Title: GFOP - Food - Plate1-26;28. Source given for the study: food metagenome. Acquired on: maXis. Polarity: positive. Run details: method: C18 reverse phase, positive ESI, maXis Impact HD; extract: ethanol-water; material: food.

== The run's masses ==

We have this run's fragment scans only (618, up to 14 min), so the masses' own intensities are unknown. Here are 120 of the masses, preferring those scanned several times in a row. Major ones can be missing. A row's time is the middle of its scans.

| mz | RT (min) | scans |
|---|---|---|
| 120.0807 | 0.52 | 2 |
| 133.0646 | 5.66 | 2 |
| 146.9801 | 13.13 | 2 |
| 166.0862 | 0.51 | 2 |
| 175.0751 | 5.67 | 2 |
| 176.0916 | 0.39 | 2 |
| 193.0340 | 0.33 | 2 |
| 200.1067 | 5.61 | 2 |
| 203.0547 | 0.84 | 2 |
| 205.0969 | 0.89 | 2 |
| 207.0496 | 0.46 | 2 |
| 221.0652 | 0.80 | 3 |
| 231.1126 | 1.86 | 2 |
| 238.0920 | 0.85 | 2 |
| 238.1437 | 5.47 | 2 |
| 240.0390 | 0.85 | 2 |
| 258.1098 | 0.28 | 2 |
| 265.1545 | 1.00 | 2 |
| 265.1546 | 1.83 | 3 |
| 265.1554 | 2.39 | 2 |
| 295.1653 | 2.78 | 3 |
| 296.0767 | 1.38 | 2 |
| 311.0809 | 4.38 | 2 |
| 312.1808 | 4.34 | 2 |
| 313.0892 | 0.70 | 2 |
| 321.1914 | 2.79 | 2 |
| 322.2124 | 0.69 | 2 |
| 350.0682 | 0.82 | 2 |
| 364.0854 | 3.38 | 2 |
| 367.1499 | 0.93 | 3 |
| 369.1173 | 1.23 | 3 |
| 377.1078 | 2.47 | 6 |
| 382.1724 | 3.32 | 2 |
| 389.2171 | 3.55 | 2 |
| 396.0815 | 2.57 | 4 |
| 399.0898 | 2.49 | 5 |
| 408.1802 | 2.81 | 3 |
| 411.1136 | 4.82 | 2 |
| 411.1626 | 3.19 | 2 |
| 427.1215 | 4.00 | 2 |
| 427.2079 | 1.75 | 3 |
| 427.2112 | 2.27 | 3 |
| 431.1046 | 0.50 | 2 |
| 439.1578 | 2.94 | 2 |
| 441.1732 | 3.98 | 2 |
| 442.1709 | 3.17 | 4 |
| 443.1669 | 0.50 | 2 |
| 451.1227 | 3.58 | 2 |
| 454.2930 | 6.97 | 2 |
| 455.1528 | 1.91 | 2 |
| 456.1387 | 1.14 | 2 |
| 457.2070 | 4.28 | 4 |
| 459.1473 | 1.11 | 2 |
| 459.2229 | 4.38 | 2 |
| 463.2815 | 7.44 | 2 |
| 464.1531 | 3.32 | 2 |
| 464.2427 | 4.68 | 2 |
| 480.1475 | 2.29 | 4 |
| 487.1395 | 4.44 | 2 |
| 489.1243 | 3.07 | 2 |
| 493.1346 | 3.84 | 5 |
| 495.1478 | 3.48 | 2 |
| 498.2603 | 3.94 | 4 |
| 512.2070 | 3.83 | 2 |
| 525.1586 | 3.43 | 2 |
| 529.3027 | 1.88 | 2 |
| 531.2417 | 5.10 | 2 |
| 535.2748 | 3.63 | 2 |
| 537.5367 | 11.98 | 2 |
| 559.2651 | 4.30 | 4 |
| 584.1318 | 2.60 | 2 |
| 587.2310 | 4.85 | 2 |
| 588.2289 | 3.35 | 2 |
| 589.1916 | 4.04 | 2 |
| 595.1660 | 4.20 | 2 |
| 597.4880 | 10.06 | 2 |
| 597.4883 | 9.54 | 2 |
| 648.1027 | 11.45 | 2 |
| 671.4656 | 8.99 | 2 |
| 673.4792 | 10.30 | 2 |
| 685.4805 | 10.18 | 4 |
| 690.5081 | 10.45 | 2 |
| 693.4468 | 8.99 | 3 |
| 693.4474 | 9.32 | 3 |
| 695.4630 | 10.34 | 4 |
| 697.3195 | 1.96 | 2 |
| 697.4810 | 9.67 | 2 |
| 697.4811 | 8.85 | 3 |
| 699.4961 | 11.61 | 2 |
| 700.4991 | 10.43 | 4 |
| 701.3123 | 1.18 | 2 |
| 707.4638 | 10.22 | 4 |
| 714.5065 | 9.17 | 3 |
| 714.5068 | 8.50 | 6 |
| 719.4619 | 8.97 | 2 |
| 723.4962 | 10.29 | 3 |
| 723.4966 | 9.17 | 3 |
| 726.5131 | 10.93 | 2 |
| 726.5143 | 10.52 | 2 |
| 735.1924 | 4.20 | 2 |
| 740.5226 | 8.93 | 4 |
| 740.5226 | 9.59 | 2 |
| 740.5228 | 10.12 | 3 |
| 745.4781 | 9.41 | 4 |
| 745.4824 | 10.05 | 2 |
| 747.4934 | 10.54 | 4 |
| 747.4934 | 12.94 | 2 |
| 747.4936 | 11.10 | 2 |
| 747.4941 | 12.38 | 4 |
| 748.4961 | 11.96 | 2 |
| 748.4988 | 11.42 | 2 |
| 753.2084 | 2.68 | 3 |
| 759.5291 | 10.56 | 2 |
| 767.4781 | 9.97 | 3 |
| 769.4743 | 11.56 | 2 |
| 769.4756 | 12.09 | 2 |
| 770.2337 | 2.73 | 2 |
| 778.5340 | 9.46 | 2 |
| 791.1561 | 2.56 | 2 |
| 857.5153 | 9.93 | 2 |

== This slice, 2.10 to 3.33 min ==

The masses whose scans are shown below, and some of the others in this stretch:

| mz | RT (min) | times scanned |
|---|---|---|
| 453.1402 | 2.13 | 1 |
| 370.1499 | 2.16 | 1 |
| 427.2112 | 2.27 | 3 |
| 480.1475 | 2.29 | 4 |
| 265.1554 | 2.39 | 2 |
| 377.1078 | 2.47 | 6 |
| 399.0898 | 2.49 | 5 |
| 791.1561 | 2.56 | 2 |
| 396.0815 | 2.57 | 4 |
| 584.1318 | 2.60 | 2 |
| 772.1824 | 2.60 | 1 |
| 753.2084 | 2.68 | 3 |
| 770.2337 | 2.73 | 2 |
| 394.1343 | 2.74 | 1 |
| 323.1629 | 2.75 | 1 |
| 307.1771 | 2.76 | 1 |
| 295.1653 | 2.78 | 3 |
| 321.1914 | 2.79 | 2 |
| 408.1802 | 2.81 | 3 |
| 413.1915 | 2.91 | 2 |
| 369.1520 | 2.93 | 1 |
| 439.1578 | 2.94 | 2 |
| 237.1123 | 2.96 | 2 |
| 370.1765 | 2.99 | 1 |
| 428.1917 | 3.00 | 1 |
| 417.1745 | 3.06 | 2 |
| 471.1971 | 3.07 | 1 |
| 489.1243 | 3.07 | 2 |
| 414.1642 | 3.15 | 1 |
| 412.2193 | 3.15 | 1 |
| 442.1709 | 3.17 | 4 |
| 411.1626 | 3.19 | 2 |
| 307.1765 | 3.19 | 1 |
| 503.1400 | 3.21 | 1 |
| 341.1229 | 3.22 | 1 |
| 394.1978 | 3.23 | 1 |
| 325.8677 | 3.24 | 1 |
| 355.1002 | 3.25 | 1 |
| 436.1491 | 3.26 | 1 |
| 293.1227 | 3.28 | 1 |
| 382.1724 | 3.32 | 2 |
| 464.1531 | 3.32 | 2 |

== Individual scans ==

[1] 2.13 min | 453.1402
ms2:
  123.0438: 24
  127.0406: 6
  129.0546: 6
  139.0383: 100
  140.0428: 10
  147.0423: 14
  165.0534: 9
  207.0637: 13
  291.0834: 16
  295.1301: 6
C21H25O11+; most likely C21H24O11 as [M+H]+. No structure assigned. This scan alone may not settle the call. Estimated probability 0.79.
Possible structures for C21H24O11 [M+H]+ (probability): Catechin 6-C-glucoside, OCC1OC(c2c(O)cc3c(c2O)CC(O)C(c2ccc(O)c(O)c2)O3)C(O)C(O)C1O 0.17; epicatechin 8-C-beta-D-glucopyranoside, OCC1OC(c2c(O)cc(O)c3c2OC(c2ccc(O)c(O)c2)C(O)C3)C(O)C(O)C1O 0.04; not listed 0.79
Fragment ions: 139.0383 C7H7O3+; 129.0546 C6H9O3+; 123.0438 C7H7O2+

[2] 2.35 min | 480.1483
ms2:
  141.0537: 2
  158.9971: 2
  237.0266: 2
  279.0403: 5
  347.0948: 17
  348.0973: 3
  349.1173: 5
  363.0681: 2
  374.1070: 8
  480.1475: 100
[M+Na]+ of C20H27NO11; probably amygdalin, N#CC(OC1OC(COC2OC(CO)C(O)C(O)C2O)C(O)C(O)C1O)c1ccccc1 or a near isomer. Estimated probability 0.89. Likely class: Organooxygen compounds.
Possible structures for C20H27NO11 [M+Na]+ (probability): amygdalin, N#CC(OC1OC(COC2OC(CO)C(O)C(O)C2O)C(O)C(O)C1O)c1ccccc1 0.30; not listed 0.70
Fragment ions: 480.1475 C20H27NNaO11+ precursor; 363.0681 C15H16NaO9+ (loss of C5H11NO2); 347.0948 C12H20NaO10+ (loss of C8H7NO); 237.0266 C10H7NO6+•; 141.0537 C7H9O3+

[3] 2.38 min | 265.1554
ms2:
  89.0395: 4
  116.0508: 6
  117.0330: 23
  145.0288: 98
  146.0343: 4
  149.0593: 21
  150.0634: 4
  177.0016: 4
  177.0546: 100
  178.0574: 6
[M+H]+ of Feruloylputrescine (C14H20N2O3); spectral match. COc1cc(C=CC(=O)NCCCCN)ccc1O. Class: Phenylpropanoids and polyketides > Cinnamic acids and derivatives.
Fragment ions: 177.0546 C10H9O3+ feruloyl acylium; 149.0593 C9H9O2+ (loss of C5H12N2O); 145.0288 C9H5O2+; 117.0330 C8H5O+ (loss of C6H16N2O2)

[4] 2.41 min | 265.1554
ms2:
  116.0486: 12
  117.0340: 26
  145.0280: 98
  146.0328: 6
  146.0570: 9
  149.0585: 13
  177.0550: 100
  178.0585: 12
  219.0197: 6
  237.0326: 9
Level 3: C14H20N2O3 | [M+H]+ | Feruloylputrescine or isomer | COc1cc(C=CC(=O)NCCCCN)ccc1O. (Cinnamic acids and derivatives).
Fragment ions: 177.0550 C10H9O3+ (loss of C4H12N2); 145.0280 C9H5O2+; 117.0340 C8H5O+ (loss of C6H16N2O2)

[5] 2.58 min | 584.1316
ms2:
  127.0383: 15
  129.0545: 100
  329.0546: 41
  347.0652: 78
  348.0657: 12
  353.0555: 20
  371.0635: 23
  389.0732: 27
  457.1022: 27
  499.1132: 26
Small ions: 129.0545 C6H9O3+. Ranked ion formulas (unconfirmed): C25H27N3NaO10S+, score 0.08.

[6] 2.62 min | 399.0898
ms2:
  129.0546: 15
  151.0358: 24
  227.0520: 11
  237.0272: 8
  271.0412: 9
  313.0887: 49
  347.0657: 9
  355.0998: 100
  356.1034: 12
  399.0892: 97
Tentatively Furaneol 4-(6-malonylglucoside), CC1=C(OC2OC(COC(=O)CC(=O)O)C(O)C(O)C2O)C(=O)C(C)O1 or a related isomer (C15H20O11, [M+Na]+). Estimated probability 0.55.
Fragment ions: 399.0892 C15H20NaO11+ precursor; 355.0998 C14H20NaO9+ (loss of CO2); 313.0887 C12H18NaO8+ (loss of C3H2O3); 271.0412 C9H12NaO8+ (loss of C6H8O3); 227.0520 C8H12NaO6+ (loss of C7H8O5); 151.0358 C6H8NaO3+; 129.0546 C6H9O3+

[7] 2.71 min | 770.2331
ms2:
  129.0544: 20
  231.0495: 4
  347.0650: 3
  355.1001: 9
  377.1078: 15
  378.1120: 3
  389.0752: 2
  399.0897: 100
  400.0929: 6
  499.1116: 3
C30H44NO22+; most likely C15H20O11 as [2M+NH4]+. No structure assigned. Another ion of the same compound would help confirm this. Estimated probability 0.73.
Fragment ions: 377.1078 C15H21O11+; 129.0544 C6H9O3+

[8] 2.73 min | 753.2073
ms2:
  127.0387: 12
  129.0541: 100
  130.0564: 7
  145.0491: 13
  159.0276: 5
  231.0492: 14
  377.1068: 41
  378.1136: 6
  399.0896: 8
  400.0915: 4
Comes out with scan 7, and together they fit one molecule, C15H20O11, as [2M+NH4]+ there and [2M+H]+ here. That would make the ion C30H41O22+.
Fragment ions: 377.1068 C15H21O11+; 231.0492 C9H11O7+; 145.0491 C6H9O4+; 129.0541 C6H9O3+; 127.0387 C6H7O3+

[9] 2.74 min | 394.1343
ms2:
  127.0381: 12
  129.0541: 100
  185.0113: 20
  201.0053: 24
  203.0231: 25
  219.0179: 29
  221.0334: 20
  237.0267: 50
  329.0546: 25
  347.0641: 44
Best ion formula, uncertain: C15H24NO11+.

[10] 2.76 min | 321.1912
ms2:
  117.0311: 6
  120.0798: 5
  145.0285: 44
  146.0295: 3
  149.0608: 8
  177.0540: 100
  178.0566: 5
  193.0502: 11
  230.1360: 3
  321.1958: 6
C16H25N4O3+; most likely C16H24N4O3 as [M+H]+. No structure assigned. Estimated probability 0.95. Likely class: Cinnamic acids and derivatives.
Possible structures for C16H24N4O3 [M+H]+ (probability): CN=C(N)NCCCCNC(=O)C=Cc1ccc(O)c(OC)c1 (in silico) 0.20; not listed 0.80
Fragment ions: 177.0540 C10H9O3+ (loss of C6H16N4); 145.0285 C9H5O2+ (loss of C7H20N4O); 120.0798 C8H10N+

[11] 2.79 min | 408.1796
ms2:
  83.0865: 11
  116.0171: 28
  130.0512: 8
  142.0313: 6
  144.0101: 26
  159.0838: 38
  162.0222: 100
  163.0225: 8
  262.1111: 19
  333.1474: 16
C16H30N3O7S+; most likely C16H29N3O7S as [M+H]+. No structure assigned. Estimated probability 0.97. Likely class: Carboxylic acids and derivatives.
Fragment ions: 333.1474 C14H25N2O5S+ (loss of C2H5NO2); 262.1111 C11H20NO4S+ (loss of C5H10N2O3); 162.0222 C5H8NO3S+; 159.0838 C8H15OS+; 142.0313 C6H8NOS+; 116.0171 C4H6NOS+

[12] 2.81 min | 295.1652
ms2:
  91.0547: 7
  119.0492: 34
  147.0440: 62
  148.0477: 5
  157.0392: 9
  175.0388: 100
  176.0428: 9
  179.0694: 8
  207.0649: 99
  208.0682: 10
The ion is C15H23N2O4+. Estimated probability 0.99.
Fragment ions: 207.0649 C11H11O4+ (loss of C4H12N2); 179.0694 C10H11O3+ (loss of C5H12N2O); 157.0392 C9H5N2O+; 147.0440 C9H7O2+ (loss of C6H16N2O2); 119.0492 C8H7O+ (loss of C7H16N2O3); 91.0547 C7H7+

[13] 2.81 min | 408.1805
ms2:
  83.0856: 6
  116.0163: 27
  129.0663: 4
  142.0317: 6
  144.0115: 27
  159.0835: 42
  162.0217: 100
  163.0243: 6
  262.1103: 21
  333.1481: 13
C16H30N3O7S+; most likely C16H29N3O7S as [M+H]+. No structure assigned. Estimated probability 0.98. Likely class: Carboxylic acids and derivatives.
Fragment ions: 333.1481 C14H25N2O5S+ (loss of C2H5NO2); 262.1103 C11H20NO4S+ (loss of C5H10N2O3); 162.0217 C5H8NO3S+; 159.0835 C8H15OS+; 144.0115 C5H6NO2S+; 142.0317 C6H8NOS+; 129.0663 C5H9N2O2+; 116.0163 C4H6NOS+; 83.0856 C6H11+

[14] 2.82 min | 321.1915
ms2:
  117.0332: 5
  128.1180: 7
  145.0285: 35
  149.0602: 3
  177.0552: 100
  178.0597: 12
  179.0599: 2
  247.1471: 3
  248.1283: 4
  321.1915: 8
C16H25N4O3+; most likely C16H24N4O3 as [M+H]+. No structure assigned. Estimated probability 0.97. Likely class: Cinnamic acids and derivatives.
Possible structures for C16H24N4O3 [M+H]+ (probability): CN=C(N)NCCCCNC(=O)C=Cc1ccc(O)c(OC)c1 (in silico) 0.20; not listed 0.80
Fragment ions: 321.1915 C16H25N4O3+ precursor; 248.1283 C14H18NO3+ (loss of C2H7N3); 177.0552 C10H9O3+ (loss of C6H16N4); 145.0285 C9H5O2+ (loss of C7H20N4O); 128.1180 C6H14N3+ (loss of C10H11NO3); 117.0332 C8H5O+

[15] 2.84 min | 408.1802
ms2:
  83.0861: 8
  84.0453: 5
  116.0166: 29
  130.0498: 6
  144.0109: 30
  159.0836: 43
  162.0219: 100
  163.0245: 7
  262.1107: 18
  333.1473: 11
C16H30N3O7S+; most likely C16H29N3O7S as [M+H]+. No structure assigned. Estimated probability 0.98. Likely class: Carboxylic acids and derivatives.
Fragment ions: 333.1473 C14H25N2O5S+ (loss of C2H5NO2); 262.1107 C11H20NO4S+ (loss of C5H10N2O3); 162.0219 C5H8NO3S+; 159.0836 C8H15OS+; 144.0109 C5H6NO2S+; 130.0498 C5H8NO3+; 116.0166 C4H6NOS+; 84.0453 C4H6NO+; 83.0861 C6H11+

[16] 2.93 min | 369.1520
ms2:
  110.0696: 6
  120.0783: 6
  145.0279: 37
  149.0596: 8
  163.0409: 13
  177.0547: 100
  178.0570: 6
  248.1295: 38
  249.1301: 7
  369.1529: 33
Best ion formula, uncertain: C16H26NaO8+. This scan alone may not settle the call. Estimated probability 0.84.
Fragment ions: 369.1529 C16H26NaO8+ precursor; 177.0547 C10H9O3+; 149.0596 C9H9O2+; 145.0279 C9H5O2+

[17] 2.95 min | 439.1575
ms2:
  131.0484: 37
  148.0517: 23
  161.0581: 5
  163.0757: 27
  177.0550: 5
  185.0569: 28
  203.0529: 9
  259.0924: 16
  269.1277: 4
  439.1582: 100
C19H28NaO10+; most likely C19H28O10 as [M+Na]+. No structure assigned. This scan alone may not settle the call. Estimated probability 0.87.
Possible structures for C19H28O10 [M+Na]+ (probability): COc1cc(C=CCO)ccc1OC(CO)COC1OC(CO)C(O)C(O)C1O 0.23; not listed 0.77
Fragment ions: 439.1582 C19H28NaO10+ precursor; 203.0529 C6H12NaO6+; 185.0569 C10H10NaO2+; 177.0550 C10H9O3+; 163.0757 C10H11O2+; 161.0581 C8H10NaO2+; 148.0517 C9H8O2+•; 131.0484 C9H7O+

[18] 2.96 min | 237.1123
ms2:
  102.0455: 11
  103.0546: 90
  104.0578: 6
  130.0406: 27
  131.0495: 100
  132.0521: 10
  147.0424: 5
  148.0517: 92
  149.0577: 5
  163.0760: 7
The ion is C13H17O4+. Estimated probability 1.00.
Fragment ions: 163.0760 C10H11O2+ (loss of C3H6O2); 148.0517 C9H8O2+•; 131.0495 C9H7O+ (loss of C4H10O3); 130.0406 C9H6O+•; 103.0546 C8H7+ (loss of C5H10O4); 102.0455 C8H6+•

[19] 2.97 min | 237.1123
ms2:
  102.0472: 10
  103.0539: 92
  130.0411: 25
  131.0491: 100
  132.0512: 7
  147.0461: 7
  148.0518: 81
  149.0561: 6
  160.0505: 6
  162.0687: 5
The ion is C13H17O4+. Estimated probability 1.00.
Fragment ions: 148.0518 C9H8O2+•; 131.0491 C9H7O+ (loss of C4H10O3); 130.0411 C9H6O+•; 103.0539 C8H7+ (loss of C5H10O4)

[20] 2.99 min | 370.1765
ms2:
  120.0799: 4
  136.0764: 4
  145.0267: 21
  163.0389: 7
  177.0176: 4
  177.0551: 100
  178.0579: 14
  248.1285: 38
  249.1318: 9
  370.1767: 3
Best ion formula, uncertain: C20H24N3O4+. Estimated probability 0.69.
Fragment ions: 370.1767 C20H24N3O4+ precursor; 248.1285 C14H18NO3+ (loss of C6H6N2O); 177.0551 C10H9O3+ (loss of C10H15N3O); 163.0389 C9H7O3+; 120.0799 C8H10N+

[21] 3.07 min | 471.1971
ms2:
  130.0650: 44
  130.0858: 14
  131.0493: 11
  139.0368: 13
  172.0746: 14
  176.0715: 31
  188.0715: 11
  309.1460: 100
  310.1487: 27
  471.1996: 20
Small ions: 130.0650 C9H8N+.

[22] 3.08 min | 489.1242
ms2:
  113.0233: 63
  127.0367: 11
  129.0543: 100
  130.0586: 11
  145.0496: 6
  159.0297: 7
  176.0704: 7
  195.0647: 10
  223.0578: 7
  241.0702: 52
Best ion formula, uncertain: C20H25O14+. Estimated probability 0.64.
Fragment ions: 241.0702 C11H13O6+; 195.0647 C10H11O4+; 145.0496 C6H9O4+; 129.0543 C6H9O3+; 113.0233 C5H5O3+

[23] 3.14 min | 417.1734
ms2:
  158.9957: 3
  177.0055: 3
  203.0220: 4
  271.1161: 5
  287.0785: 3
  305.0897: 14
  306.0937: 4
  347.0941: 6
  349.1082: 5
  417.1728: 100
Losses from the precursor: C6H10O4 to 271.1161.

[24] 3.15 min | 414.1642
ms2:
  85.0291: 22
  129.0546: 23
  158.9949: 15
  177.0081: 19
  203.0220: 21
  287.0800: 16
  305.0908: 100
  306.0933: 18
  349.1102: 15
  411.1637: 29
Small ions: 129.0546 C6H9O3+, 85.0291 C4H5O2+.

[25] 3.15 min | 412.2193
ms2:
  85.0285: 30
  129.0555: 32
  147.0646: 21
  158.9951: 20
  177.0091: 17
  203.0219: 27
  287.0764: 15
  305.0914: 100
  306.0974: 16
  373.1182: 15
Small ions: 85.0285 C4H5O2+.

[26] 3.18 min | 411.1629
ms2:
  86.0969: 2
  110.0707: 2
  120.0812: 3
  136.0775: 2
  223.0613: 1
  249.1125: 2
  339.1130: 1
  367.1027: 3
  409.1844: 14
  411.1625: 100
Small ions: 120.0812 C8H10N+, 110.0707 C5H8N3+, 86.0969 C5H12N+.

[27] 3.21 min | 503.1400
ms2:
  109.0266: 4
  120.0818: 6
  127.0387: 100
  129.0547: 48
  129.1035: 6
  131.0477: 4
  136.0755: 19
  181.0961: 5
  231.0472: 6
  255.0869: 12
Small ions: 136.0755 C8H10NO+, 129.0547 C6H9O3+, 127.0387 C6H7O3+.

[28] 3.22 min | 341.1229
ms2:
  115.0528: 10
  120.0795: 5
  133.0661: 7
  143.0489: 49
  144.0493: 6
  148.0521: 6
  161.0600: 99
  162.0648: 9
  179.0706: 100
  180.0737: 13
Best ion formula, uncertain: C16H21O8+. Another ion of the same compound would help confirm this. Estimated probability 0.74.
Fragment ions: 179.0706 C10H11O3+ (loss of C6H10O5); 161.0600 C10H9O2+ (loss of C6H12O6); 143.0489 C10H7O+ (loss of C6H14O7)

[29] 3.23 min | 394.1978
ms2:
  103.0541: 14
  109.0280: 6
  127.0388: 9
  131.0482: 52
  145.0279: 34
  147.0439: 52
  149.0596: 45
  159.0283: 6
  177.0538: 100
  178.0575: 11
Tentatively Glu-Val-Phe, CC(C)C(NC(=O)C(N)CCC(=O)O)C(=O)NC(Cc1ccccc1)C(=O)O or a related isomer (C19H27N3O6, [M+H]+). This scan alone may not settle the call. Estimated probability 0.63.
Fragment ions: 177.0538 C10H9O3+; 159.0283 C6H7O5+; 149.0596 C9H9O2+; 147.0439 C9H7O2+; 145.0279 C9H5O2+; 131.0482 C9H7O+; 127.0388 C6H7O3+; 109.0280 C6H5O2+; 103.0541 C8H7+

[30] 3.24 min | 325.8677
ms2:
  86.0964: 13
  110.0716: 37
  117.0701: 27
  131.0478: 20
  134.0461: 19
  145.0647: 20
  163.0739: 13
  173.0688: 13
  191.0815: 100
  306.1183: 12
Small ions: 117.0701 C9H9+, 86.0964 C5H12N+.

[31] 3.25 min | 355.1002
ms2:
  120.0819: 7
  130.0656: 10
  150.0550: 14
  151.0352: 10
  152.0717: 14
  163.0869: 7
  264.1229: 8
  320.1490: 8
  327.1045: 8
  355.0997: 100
Losses from the precursor: CO to 327.1045. Small ions: 130.0656 C9H8N+.

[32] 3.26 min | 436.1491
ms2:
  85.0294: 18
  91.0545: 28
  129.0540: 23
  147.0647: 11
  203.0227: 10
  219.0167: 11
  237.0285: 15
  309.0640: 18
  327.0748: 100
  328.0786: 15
Small ions: 91.0545 C7H7+. Ranked ion formulas (unconfirmed): C19H28NNaO7P+, score 0.09.

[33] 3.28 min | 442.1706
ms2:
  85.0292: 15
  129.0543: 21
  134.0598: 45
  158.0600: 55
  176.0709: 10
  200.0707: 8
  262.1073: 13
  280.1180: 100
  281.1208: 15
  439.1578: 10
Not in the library, but it fragments like amygdalin (N#CC(OC1OC(COC2OC(CO)C(O)C(O)C2O)C(O)C(O)C1O)c1ccccc1) offset by -15.9949 = -O. (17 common, 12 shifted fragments) So [M+H]+ of C20H27NO10. Reads as one oxygen fewer (a deoxy form). Treat the relationship as a lead only.
Fragment ions: 280.1180 C14H18NO5+ (loss of C6H10O5); 262.1073 C14H16NO4+ (loss of C6H12O6); 200.0707 C12H10NO2+; 176.0709 C10H10NO2+; 158.0600 C10H8NO+; 134.0598 C8H8NO+; 129.0543 C6H9O3+; 85.0292 C4H5O2+

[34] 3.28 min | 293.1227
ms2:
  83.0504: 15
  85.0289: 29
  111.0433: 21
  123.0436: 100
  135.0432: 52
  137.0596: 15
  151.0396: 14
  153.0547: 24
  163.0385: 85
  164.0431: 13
The ion is C12H21O8+. Estimated probability 0.97.
Fragment ions: 163.0385 C9H7O3+; 153.0547 C8H9O3+; 151.0396 C8H7O3+; 137.0596 C8H9O2+; 135.0432 C8H7O2+; 123.0436 C7H7O2+; 111.0433 C6H7O2+ (loss of C6H14O6); 85.0289 C4H5O2+

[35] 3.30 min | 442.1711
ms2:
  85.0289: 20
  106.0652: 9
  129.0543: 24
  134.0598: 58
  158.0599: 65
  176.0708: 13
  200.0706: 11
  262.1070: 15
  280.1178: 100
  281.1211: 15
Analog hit: amygdalin | N#CC(OC1OC(COC2OC(CO)C(O)C(O)C2O)C(O)C(O)C1O)c1ccccc1 | [M+H]+ | delta -15.9949 | -O. 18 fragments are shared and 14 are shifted. Likely C20H27NO10, observed as [M+H]+. Most simply one oxygen fewer (a deoxy form), position undetermined. The link is tentative.
Fragment ions: 280.1178 C14H18NO5+ (loss of C6H10O5); 262.1070 C14H16NO4+ (loss of C6H12O6); 200.0706 C12H10NO2+; 176.0708 C10H10NO2+; 158.0599 C10H8NO+; 134.0598 C8H8NO+; 129.0543 C6H9O3+; 106.0652 C7H8N+; 85.0289 C4H5O2+

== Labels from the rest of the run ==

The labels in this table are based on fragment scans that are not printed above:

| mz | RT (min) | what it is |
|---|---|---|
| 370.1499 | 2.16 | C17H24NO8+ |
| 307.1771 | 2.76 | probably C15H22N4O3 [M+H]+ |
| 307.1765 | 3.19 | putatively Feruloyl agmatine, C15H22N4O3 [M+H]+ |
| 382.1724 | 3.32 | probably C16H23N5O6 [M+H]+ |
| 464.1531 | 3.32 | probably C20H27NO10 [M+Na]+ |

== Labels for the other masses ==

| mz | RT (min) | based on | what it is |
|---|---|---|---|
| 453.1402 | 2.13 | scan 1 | probably C21H24O11 [M+H]+ |
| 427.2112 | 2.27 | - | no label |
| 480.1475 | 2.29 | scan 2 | likely amygdalin or an isomer, C20H27NO11 [M+Na]+ |
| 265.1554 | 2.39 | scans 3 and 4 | putatively Feruloylputrescine, C14H20N2O3 [M+H]+ |
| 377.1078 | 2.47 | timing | probably [M+H]+ of the molecule that gives 399.0898 (tentatively Furaneol 4-(6-malonylglucoside) or an isomer) |
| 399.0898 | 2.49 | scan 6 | tentatively Furaneol 4-(6-malonylglucoside) or an isomer, C15H20O11 [M+Na]+ |
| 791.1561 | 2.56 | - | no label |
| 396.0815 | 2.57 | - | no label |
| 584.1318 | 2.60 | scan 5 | no label |
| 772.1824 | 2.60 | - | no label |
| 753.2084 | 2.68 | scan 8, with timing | probably [2M+H]+ of the molecule that gives 770.2337 (C15H20O11) |
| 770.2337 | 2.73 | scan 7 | probably C15H20O11 [2M+NH4]+ |
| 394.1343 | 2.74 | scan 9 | tentatively C15H24NO11+ |
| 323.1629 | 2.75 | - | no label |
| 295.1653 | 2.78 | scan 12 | C15H23N2O4+ |
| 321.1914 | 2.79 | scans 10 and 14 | probably C16H24N4O3 [M+H]+ |
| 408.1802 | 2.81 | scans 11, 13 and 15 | probably C16H29N3O7S [M+H]+ |
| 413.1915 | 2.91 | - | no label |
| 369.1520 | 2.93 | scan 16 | tentatively C16H26NaO8+ |
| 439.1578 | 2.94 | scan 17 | probably C19H28O10 [M+Na]+ |
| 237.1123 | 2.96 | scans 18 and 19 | C13H17O4+ |
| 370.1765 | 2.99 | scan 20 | tentatively C20H24N3O4+ |
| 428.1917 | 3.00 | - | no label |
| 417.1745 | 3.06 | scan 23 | no label |
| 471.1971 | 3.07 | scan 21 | no label |
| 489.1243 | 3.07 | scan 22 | tentatively C20H25O14+ |
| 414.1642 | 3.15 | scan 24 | no label |
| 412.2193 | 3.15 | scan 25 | no label |
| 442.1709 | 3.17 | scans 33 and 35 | probably C20H27NO10 [M+H]+ |
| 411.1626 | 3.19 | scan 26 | no label |
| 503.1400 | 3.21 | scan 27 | no label |
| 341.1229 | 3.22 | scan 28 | tentatively C16H21O8+ |
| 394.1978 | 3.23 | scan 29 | tentatively Glu-Val-Phe or an isomer, C19H27N3O6 [M+H]+ |
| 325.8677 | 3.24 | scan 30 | no label |
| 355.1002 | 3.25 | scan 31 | no label |
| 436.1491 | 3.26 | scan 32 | no label |
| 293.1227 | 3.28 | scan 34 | C12H21O8+ |

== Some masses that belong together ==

- At 2.49 min, 2 masses probably come from one molecule, tentatively Furaneol 4-(6-malonylglucoside) or an isomer (C15H20O11): 399.0898 [M+Na]+ and 377.1078 [M+H]+.
- At 2.73 min, 2 masses probably come from one molecule, C15H20O11: 770.2337 [2M+NH4]+ and 753.2084 [2M+H]+.